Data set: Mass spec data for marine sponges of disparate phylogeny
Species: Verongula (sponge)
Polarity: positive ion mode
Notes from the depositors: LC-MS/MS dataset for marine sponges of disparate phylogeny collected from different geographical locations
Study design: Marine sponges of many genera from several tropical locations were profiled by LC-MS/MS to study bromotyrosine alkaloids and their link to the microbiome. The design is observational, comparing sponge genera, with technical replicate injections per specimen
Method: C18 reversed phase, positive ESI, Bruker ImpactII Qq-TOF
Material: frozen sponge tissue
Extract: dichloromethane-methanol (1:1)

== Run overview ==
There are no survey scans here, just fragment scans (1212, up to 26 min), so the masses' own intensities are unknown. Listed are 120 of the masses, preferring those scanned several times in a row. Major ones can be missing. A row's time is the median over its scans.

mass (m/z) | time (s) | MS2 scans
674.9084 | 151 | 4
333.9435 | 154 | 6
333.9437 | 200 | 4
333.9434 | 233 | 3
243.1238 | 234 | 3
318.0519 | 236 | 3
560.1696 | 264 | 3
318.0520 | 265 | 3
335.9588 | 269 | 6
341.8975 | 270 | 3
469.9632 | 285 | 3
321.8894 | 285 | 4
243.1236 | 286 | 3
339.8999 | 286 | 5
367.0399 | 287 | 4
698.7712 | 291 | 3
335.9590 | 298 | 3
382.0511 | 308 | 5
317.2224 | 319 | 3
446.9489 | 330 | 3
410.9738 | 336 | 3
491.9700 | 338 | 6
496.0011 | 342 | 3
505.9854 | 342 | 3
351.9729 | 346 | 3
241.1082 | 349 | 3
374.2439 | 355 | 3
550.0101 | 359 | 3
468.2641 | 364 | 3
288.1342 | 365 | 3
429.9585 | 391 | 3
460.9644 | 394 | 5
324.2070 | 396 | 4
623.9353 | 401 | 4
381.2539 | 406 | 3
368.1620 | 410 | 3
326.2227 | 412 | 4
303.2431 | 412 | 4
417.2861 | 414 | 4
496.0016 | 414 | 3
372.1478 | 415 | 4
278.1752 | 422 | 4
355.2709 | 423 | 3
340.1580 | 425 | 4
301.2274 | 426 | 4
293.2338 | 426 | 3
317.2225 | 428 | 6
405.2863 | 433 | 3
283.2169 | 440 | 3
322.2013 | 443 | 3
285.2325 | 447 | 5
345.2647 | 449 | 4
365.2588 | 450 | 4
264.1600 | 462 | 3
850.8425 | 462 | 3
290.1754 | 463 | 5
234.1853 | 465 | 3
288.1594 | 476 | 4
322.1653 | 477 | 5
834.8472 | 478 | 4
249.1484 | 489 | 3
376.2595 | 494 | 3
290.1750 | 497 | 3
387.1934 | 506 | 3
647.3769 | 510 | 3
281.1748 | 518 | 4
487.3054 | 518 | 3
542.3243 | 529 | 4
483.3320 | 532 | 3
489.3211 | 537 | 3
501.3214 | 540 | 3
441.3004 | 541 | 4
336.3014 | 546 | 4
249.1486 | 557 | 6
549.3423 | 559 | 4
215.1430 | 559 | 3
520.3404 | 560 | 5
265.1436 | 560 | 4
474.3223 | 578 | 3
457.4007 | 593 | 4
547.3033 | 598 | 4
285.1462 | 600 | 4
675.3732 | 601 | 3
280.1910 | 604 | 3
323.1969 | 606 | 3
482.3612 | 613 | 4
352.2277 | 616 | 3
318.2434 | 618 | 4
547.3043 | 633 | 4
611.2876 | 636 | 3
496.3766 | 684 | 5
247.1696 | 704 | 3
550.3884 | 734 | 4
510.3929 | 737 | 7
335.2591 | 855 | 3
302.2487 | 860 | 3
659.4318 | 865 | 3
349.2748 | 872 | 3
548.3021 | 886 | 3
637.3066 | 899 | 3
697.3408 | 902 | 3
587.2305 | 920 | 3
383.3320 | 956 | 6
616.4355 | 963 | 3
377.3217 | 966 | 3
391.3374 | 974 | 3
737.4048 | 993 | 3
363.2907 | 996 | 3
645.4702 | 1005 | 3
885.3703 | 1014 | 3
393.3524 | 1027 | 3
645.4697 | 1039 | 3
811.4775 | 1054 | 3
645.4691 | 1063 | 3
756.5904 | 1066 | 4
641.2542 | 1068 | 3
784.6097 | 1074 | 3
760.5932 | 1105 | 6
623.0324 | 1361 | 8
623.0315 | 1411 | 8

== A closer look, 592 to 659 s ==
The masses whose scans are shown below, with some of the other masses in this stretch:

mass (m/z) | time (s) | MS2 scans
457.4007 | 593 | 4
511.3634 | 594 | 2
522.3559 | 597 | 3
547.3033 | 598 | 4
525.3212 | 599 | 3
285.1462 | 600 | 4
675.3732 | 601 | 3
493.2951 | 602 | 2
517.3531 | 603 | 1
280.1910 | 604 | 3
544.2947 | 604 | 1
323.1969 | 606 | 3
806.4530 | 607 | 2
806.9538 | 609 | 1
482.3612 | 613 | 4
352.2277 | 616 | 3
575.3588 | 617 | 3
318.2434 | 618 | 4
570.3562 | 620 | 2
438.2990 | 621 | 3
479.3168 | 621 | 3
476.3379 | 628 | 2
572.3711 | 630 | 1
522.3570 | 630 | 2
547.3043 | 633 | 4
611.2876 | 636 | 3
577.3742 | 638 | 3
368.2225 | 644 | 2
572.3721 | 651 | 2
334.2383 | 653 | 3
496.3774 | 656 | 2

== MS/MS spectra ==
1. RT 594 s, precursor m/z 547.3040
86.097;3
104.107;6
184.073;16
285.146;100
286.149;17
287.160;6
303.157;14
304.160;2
Composition C32H44NaO6+; not identified further.
Peak assignments: m/z 285.146 C16H22NaO3+; m/z 303.157 C16H24NaO4+

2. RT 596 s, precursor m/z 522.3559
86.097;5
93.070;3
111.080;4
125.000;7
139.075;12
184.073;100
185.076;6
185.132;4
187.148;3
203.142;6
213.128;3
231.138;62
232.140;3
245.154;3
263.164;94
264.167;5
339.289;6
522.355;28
lysophosphatidylcholine; LPC 18:1; C26H52NO7P; [M+H]+.
Peak assignments: m/z 86.097 C5H12N+; m/z 125.000 C2H6O4P+; m/z 139.075 C8H11O2+; m/z 184.073 C5H15NO4P+; m/z 231.138 C15H19O2+; m/z 263.164 C16H23O3+; m/z 339.289 C21H39O3+; m/z 522.355 C26H53NO7P+ precursor

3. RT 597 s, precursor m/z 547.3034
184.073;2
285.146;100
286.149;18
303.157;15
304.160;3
Composition C32H44NaO6+; not identified further.
Peak assignments: m/z 285.146 C16H22NaO3+; m/z 303.157 C16H24NaO4+

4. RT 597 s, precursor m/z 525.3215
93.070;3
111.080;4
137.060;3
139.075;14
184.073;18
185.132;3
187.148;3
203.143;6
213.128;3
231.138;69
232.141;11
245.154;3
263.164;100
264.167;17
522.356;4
Composition C32H45O6+; not identified further.
Peak assignments: m/z 111.080 C7H11O+; m/z 139.075 C8H11O2+; m/z 203.143 C14H19O+; m/z 231.138 C15H19O2+; m/z 263.164 C16H23O3+

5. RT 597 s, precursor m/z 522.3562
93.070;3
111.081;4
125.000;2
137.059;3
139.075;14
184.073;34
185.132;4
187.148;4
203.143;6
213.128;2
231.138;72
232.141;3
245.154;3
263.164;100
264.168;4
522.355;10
Composition C26H53NO7P+; not identified further. Likely class: Glycerophospholipids.
Peak assignments: m/z 139.075 C8H11O2+; m/z 184.073 C5H15NO4P+; m/z 203.143 C14H19O+; m/z 231.138 C15H19O2+; m/z 263.164 C16H23O3+; m/z 522.355 C26H53NO7P+ precursor

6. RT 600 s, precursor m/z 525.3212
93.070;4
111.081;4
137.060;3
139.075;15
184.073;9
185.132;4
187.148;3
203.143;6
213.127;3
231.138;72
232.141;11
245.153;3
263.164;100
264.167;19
Composition C32H45O6+; not identified further.
Peak assignments: m/z 111.081 C7H11O+; m/z 139.075 C8H11O2+; m/z 203.143 C14H19O+; m/z 231.138 C15H19O2+; m/z 263.164 C16H23O3+

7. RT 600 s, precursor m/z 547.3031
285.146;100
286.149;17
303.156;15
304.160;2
Composition C32H44NaO6+; not identified further.
Peak assignments: m/z 285.146 C16H22NaO3+; m/z 303.156 C16H24NaO4+

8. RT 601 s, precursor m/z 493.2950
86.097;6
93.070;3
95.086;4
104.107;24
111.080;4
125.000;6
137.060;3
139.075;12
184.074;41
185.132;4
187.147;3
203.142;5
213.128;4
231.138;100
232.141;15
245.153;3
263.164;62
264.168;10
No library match. No formula scored well. Fragments with one fitting formula: 104.107 C5H14NO+, 86.097 C5H12N+. Often a marker: 104.107 (choline); isomers are possible.

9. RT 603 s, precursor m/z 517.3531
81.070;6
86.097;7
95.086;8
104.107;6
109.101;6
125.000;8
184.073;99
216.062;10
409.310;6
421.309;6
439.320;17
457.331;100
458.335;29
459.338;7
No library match. No formula scored well. Mass differences fit C2H4O2 to 457.331. Fragments with one fitting formula: 109.101 C8H13+, 104.107 C5H14NO+, 95.086 C7H11+, 86.097 C5H12N+, 81.070 C6H9+.

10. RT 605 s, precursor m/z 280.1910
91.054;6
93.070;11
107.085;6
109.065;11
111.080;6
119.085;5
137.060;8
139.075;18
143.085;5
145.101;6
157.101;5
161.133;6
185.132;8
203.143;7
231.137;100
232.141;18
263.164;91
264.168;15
Composition C16H26NO3+; not identified further.
Peak assignments: m/z 91.054 C7H7+; m/z 93.070 C7H9+; m/z 107.085 C8H11+; m/z 109.065 C7H9O+; m/z 111.080 C7H11O+; m/z 119.085 C9H11+; m/z 137.060 C8H9O2+; m/z 139.075 C8H11O2+; m/z 145.101 C11H13+; m/z 161.133 C12H17+; m/z 185.132 C14H17+; m/z 203.143 C14H19O+ loss of C2H7NO2; m/z 231.137 C15H19O2+; m/z 263.164 C16H23O3+ loss of NH3

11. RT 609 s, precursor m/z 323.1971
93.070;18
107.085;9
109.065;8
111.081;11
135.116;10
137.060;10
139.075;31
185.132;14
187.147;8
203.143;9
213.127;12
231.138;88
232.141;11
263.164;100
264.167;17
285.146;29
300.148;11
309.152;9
Best ion formula, uncertain: C20H28NaO2+. Another ion of the same compound would help confirm this.
Peak assignments: m/z 93.070 C7H9+; m/z 107.085 C8H11+; m/z 109.065 C7H9O+; m/z 111.081 C7H11O+; m/z 135.116 C10H15+; m/z 137.060 C8H9O2+; m/z 139.075 C8H11O2+; m/z 185.132 C14H17+; m/z 203.143 C14H19O+; m/z 213.127 C15H17O+; m/z 231.138 C15H19O2+ loss of C5H9Na

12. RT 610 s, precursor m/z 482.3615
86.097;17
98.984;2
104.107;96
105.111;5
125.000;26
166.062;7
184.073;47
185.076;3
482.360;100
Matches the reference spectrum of LPC O-16:0: C24H52NO6P, ion [M+H]+. Branching and the place of the chain on the backbone are not determined. Class: ether lysophosphatidylcholine.
Peak assignments: m/z 86.097 C5H12N+; m/z 98.984 H4O4P+; m/z 104.107 C5H14NO+; m/z 125.000 C2H6O4P+; m/z 166.062 C5H13NO3P+; m/z 482.360 C24H53NO6P+ precursor

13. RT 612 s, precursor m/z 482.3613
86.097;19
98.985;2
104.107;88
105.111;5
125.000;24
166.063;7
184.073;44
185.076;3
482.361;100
LPC O-16:0, C24H52NO6P, [M+H]+ (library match). (ether lysophosphatidylcholine).
Peak assignments: m/z 86.097 C5H12N+; m/z 98.985 H4O4P+; m/z 104.107 C5H14NO+; m/z 125.000 C2H6O4P+; m/z 166.063 C5H13NO3P+; m/z 184.073 C5H15NO4P+; m/z 482.361 C24H53NO6P+ precursor

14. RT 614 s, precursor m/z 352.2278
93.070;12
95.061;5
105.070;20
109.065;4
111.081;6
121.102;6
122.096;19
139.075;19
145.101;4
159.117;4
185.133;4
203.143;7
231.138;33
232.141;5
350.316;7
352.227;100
Ion C23H30NO2+, likely [M+H]+ of C23H29NO2; structure open.
Peak assignments: m/z 93.070 C7H9+; m/z 105.070 C8H9+; m/z 109.065 C7H9O+; m/z 111.081 C7H11O+; m/z 121.102 C9H13+; m/z 122.096 C8H12N+; m/z 139.075 C8H11O2+; m/z 145.101 C11H13+; m/z 159.117 C12H15+; m/z 185.133 C14H17+; m/z 203.143 C14H19O+; m/z 231.138 C15H19O2+; m/z 352.227 C23H30NO2+ precursor

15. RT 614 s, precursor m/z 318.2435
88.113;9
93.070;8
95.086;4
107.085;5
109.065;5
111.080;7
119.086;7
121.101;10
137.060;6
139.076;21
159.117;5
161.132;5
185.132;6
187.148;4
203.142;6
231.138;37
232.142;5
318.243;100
Ion C20H32NO2+, likely [M+H]+ of C20H31NO2; structure open. Likely class: Prenol lipids.
Peak assignments: m/z 88.113 C5H14N+; m/z 93.070 C7H9+; m/z 95.086 C7H11+; m/z 107.085 C8H11+; m/z 109.065 C7H9O+; m/z 111.080 C7H11O+; m/z 119.086 C9H11+; m/z 121.101 C9H13+; m/z 137.060 C8H9O2+; m/z 139.076 C8H11O2+; m/z 159.117 C12H15+; m/z 161.132 C12H17+; m/z 185.132 C14H17+; m/z 187.148 C14H19+; m/z 231.138 C15H19O2+ loss of C5H13N; m/z 318.243 C20H32NO2+ precursor

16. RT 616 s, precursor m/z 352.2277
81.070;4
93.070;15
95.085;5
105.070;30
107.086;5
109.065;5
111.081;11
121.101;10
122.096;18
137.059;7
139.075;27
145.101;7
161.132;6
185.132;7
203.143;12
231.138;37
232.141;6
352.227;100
Ion C23H30NO2+, likely [M+H]+ of C23H29NO2; structure open.
Peak assignments: m/z 81.070 C6H9+; m/z 93.070 C7H9+; m/z 95.085 C7H11+; m/z 105.070 C8H9+; m/z 107.086 C8H11+; m/z 109.065 C7H9O+; m/z 111.081 C7H11O+; m/z 121.101 C9H13+; m/z 122.096 C8H12N+; m/z 137.059 C8H9O2+; m/z 139.075 C8H11O2+; m/z 145.101 C11H13+; m/z 161.132 C12H17+; m/z 185.132 C14H17+; m/z 203.143 C14H19O+; m/z 231.138 C15H19O2+; m/z 352.227 C23H30NO2+ precursor

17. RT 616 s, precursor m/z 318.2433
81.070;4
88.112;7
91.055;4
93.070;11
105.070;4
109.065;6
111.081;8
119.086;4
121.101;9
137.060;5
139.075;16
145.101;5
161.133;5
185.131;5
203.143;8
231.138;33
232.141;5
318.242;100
Ion C20H32NO2+, likely [M+H]+ of C20H31NO2; structure open. Likely class: Prenol lipids.
Peak assignments: m/z 81.070 C6H9+; m/z 88.112 C5H14N+; m/z 91.055 C7H7+; m/z 93.070 C7H9+; m/z 105.070 C8H9+; m/z 109.065 C7H9O+; m/z 111.081 C7H11O+; m/z 119.086 C9H11+; m/z 121.101 C9H13+; m/z 137.060 C8H9O2+; m/z 139.075 C8H11O2+; m/z 145.101 C11H13+; m/z 161.133 C12H17+; m/z 203.143 C14H19O+; m/z 231.138 C15H19O2+ loss of C5H13N; m/z 318.242 C20H32NO2+ precursor

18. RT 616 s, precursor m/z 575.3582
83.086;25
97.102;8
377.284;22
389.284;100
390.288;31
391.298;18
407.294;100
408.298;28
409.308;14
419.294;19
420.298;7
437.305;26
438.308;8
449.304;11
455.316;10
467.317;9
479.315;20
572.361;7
Composition C33H51O8+; not identified further. Likely class: Steroids and steroid derivatives.
Peak assignments: m/z 83.086 C6H11+; m/z 97.102 C7H13+; m/z 377.284 C27H37O+; m/z 407.294 C28H39O2+; m/z 437.305 C29H41O3+; m/z 449.304 C30H41O3+; m/z 455.316 C29H43O4+; m/z 467.317 C30H43O4+; m/z 479.315 C31H43O4+

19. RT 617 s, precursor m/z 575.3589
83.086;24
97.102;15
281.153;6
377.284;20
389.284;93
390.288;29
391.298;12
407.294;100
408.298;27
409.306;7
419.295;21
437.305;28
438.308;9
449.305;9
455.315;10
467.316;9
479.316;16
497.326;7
Composition C33H51O8+; not identified further. Likely class: Steroids and steroid derivatives.
Peak assignments: m/z 83.086 C6H11+; m/z 97.102 C7H13+; m/z 377.284 C27H37O+; m/z 407.294 C28H39O2+; m/z 437.305 C29H41O3+; m/z 449.305 C30H41O3+; m/z 455.315 C29H43O4+; m/z 467.316 C30H43O4+; m/z 479.316 C31H43O4+; m/z 497.326 C31H45O5+ loss of C2H6O3

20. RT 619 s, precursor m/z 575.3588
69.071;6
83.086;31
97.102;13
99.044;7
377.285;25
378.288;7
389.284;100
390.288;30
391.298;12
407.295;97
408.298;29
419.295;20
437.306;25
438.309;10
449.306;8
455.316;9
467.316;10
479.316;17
Composition C33H51O8+; not identified further. Likely class: Steroids and steroid derivatives.
Peak assignments: m/z 69.071 C5H9+; m/z 83.086 C6H11+; m/z 97.102 C7H13+; m/z 99.044 C5H7O2+; m/z 377.285 C27H37O+; m/z 407.295 C28H39O2+; m/z 437.306 C29H41O3+; m/z 449.306 C30H41O3+; m/z 455.316 C29H43O4+; m/z 467.316 C30H43O4+; m/z 479.316 C31H43O4+

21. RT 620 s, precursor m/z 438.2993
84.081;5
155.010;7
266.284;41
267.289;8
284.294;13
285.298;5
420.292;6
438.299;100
[M+H]+ of C21H44NO6P. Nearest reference: LPE O-16:1; the fit is partial. Compound class: ether lysophosphatidylethanolamine.
Peak assignments: m/z 84.081 C5H10N+; m/z 155.010 C3H8O5P+; m/z 266.284 C18H36N+; m/z 284.294 C18H38NO+; m/z 438.299 C21H45NO6P+ precursor

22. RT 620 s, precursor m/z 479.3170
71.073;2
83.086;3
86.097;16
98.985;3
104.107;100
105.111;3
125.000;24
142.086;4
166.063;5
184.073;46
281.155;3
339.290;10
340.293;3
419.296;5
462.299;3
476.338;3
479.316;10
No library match. No formula scored well. Fragments with one fitting formula: 104.107 C5H14NO+, 86.097 C5H12N+. Often a marker: 104.107 (choline); isomers are possible.

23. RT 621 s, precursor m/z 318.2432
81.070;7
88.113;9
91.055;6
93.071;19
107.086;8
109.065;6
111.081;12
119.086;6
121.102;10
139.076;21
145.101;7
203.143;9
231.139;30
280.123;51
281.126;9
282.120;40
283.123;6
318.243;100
Best ion formula, uncertain: C20H32NO2+.
Peak assignments: m/z 81.070 C6H9+; m/z 88.113 C5H14N+; m/z 91.055 C7H7+; m/z 93.071 C7H9+; m/z 107.086 C8H11+; m/z 109.065 C7H9O+; m/z 111.081 C7H11O+; m/z 119.086 C9H11+; m/z 121.102 C9H13+; m/z 139.076 C8H11O2+; m/z 145.101 C11H13+; m/z 203.143 C14H19O+; m/z 231.139 C15H19O2+ loss of C5H13N; m/z 318.243 C20H32NO2+ precursor

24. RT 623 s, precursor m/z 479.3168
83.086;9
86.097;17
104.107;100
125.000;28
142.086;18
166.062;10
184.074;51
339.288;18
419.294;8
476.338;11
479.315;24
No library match. No formula scored well. Fragments with one fitting formula: 104.107 C5H14NO+, 86.097 C5H12N+, 83.086 C6H11+. Often a marker: 104.107 (choline); isomers are possible.

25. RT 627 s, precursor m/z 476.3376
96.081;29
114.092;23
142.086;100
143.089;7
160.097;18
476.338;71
Composition C28H46NO5+; not identified further. A better scan would help confirm this.
Peak assignments: m/z 96.081 C6H10N+; m/z 114.092 C6H12NO+; m/z 142.086 C7H12NO2+; m/z 160.097 C7H14NO3+; m/z 476.338 C28H46NO5+ precursor

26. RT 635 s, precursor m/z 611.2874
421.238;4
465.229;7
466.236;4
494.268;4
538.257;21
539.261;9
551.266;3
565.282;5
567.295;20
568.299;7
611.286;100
Ion C35H39N4O6+, likely [M+H]+ of C35H38N4O6; structure open. Likely class: Tetrapyrroles and derivatives. A better scan would help confirm this.
Peak assignments: m/z 466.236 C26H32N3O5+; m/z 538.257 C32H34N4O4+•; m/z 551.266 C33H35N4O4+ loss of C2H4O2; m/z 565.282 C34H37N4O4+ loss of CH2O2; m/z 567.295 C34H39N4O4+ loss of CO2; m/z 611.286 C35H39N4O6+ precursor

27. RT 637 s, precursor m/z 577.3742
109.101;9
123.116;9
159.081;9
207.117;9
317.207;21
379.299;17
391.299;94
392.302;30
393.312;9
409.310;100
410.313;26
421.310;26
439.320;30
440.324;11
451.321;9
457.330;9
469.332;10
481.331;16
Ion C33H53O8+, likely [M+H]+ of C33H52O8; structure open. Much of the strong signal is not assigned to this ion.

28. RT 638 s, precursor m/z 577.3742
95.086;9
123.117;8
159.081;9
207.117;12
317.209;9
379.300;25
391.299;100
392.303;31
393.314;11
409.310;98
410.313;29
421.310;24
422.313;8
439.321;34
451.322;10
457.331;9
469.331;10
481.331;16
Ion C33H53O8+, likely [M+H]+ of C33H52O8; structure open.

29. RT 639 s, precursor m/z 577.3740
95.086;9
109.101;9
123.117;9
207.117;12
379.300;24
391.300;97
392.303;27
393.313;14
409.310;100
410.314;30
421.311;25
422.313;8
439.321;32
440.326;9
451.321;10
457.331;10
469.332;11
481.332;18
Ion C33H53O8+, likely [M+H]+ of C33H52O8; structure open. Likely class: Steroids and steroid derivatives.
Peak assignments: m/z 95.086 C7H11+; m/z 109.101 C8H13+; m/z 123.117 C9H15+; m/z 207.117 C16H15+; m/z 379.300 C27H39O+; m/z 409.310 C28H41O2+; m/z 439.321 C29H43O3+; m/z 451.321 C30H43O3+; m/z 457.331 C29H45O4+; m/z 469.332 C30H45O4+; m/z 481.332 C31H45O4+

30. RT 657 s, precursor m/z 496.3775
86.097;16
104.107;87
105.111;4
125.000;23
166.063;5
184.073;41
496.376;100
Probably LPC O-17:0, C25H54NO6P, as [M+H]+.
Peak assignments: m/z 86.097 C5H12N+; m/z 104.107 C5H14NO+; m/z 125.000 C2H6O4P+; m/z 166.063 C5H13NO3P+; m/z 184.073 C5H15NO4P+; m/z 496.376 C25H55NO6P+ precursor

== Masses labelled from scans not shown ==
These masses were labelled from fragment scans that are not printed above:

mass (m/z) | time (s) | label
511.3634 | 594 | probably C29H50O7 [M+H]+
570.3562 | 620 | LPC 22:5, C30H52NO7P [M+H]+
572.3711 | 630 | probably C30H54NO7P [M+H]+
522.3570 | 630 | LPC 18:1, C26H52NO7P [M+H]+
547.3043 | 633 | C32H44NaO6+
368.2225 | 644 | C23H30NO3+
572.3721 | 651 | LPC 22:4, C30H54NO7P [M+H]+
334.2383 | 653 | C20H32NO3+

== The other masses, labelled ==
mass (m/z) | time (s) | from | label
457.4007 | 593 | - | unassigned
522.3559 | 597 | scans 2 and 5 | LPC 18:1, C26H52NO7P [M+H]+
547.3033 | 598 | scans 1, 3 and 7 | C32H44NaO6+
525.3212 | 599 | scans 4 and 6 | C32H45O6+
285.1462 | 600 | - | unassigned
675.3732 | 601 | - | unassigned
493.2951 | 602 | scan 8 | unassigned
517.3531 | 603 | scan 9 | unassigned
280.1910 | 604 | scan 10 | C16H26NO3+
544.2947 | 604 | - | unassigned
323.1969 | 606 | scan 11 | tentatively C20H28NaO2+
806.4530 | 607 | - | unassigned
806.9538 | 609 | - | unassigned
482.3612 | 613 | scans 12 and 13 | putatively LPC O-16:0, C24H52NO6P [M+H]+
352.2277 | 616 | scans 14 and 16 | probably C23H29NO2 [M+H]+
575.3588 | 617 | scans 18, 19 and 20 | C33H51O8+
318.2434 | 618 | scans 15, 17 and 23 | probably C20H31NO2 [M+H]+
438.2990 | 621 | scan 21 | tentatively LPE O-16:1 or an isomer, C21H44NO6P [M+H]+
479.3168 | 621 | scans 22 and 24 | unassigned
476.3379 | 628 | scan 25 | probably C28H46NO5+
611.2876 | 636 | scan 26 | probably C35H38N4O6 [M+H]+
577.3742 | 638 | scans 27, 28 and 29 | probably C33H52O8 [M+H]+ (the spectrum may be mixed)
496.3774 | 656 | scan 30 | likely LPC O-17:0, C25H54NO6P [M+H]+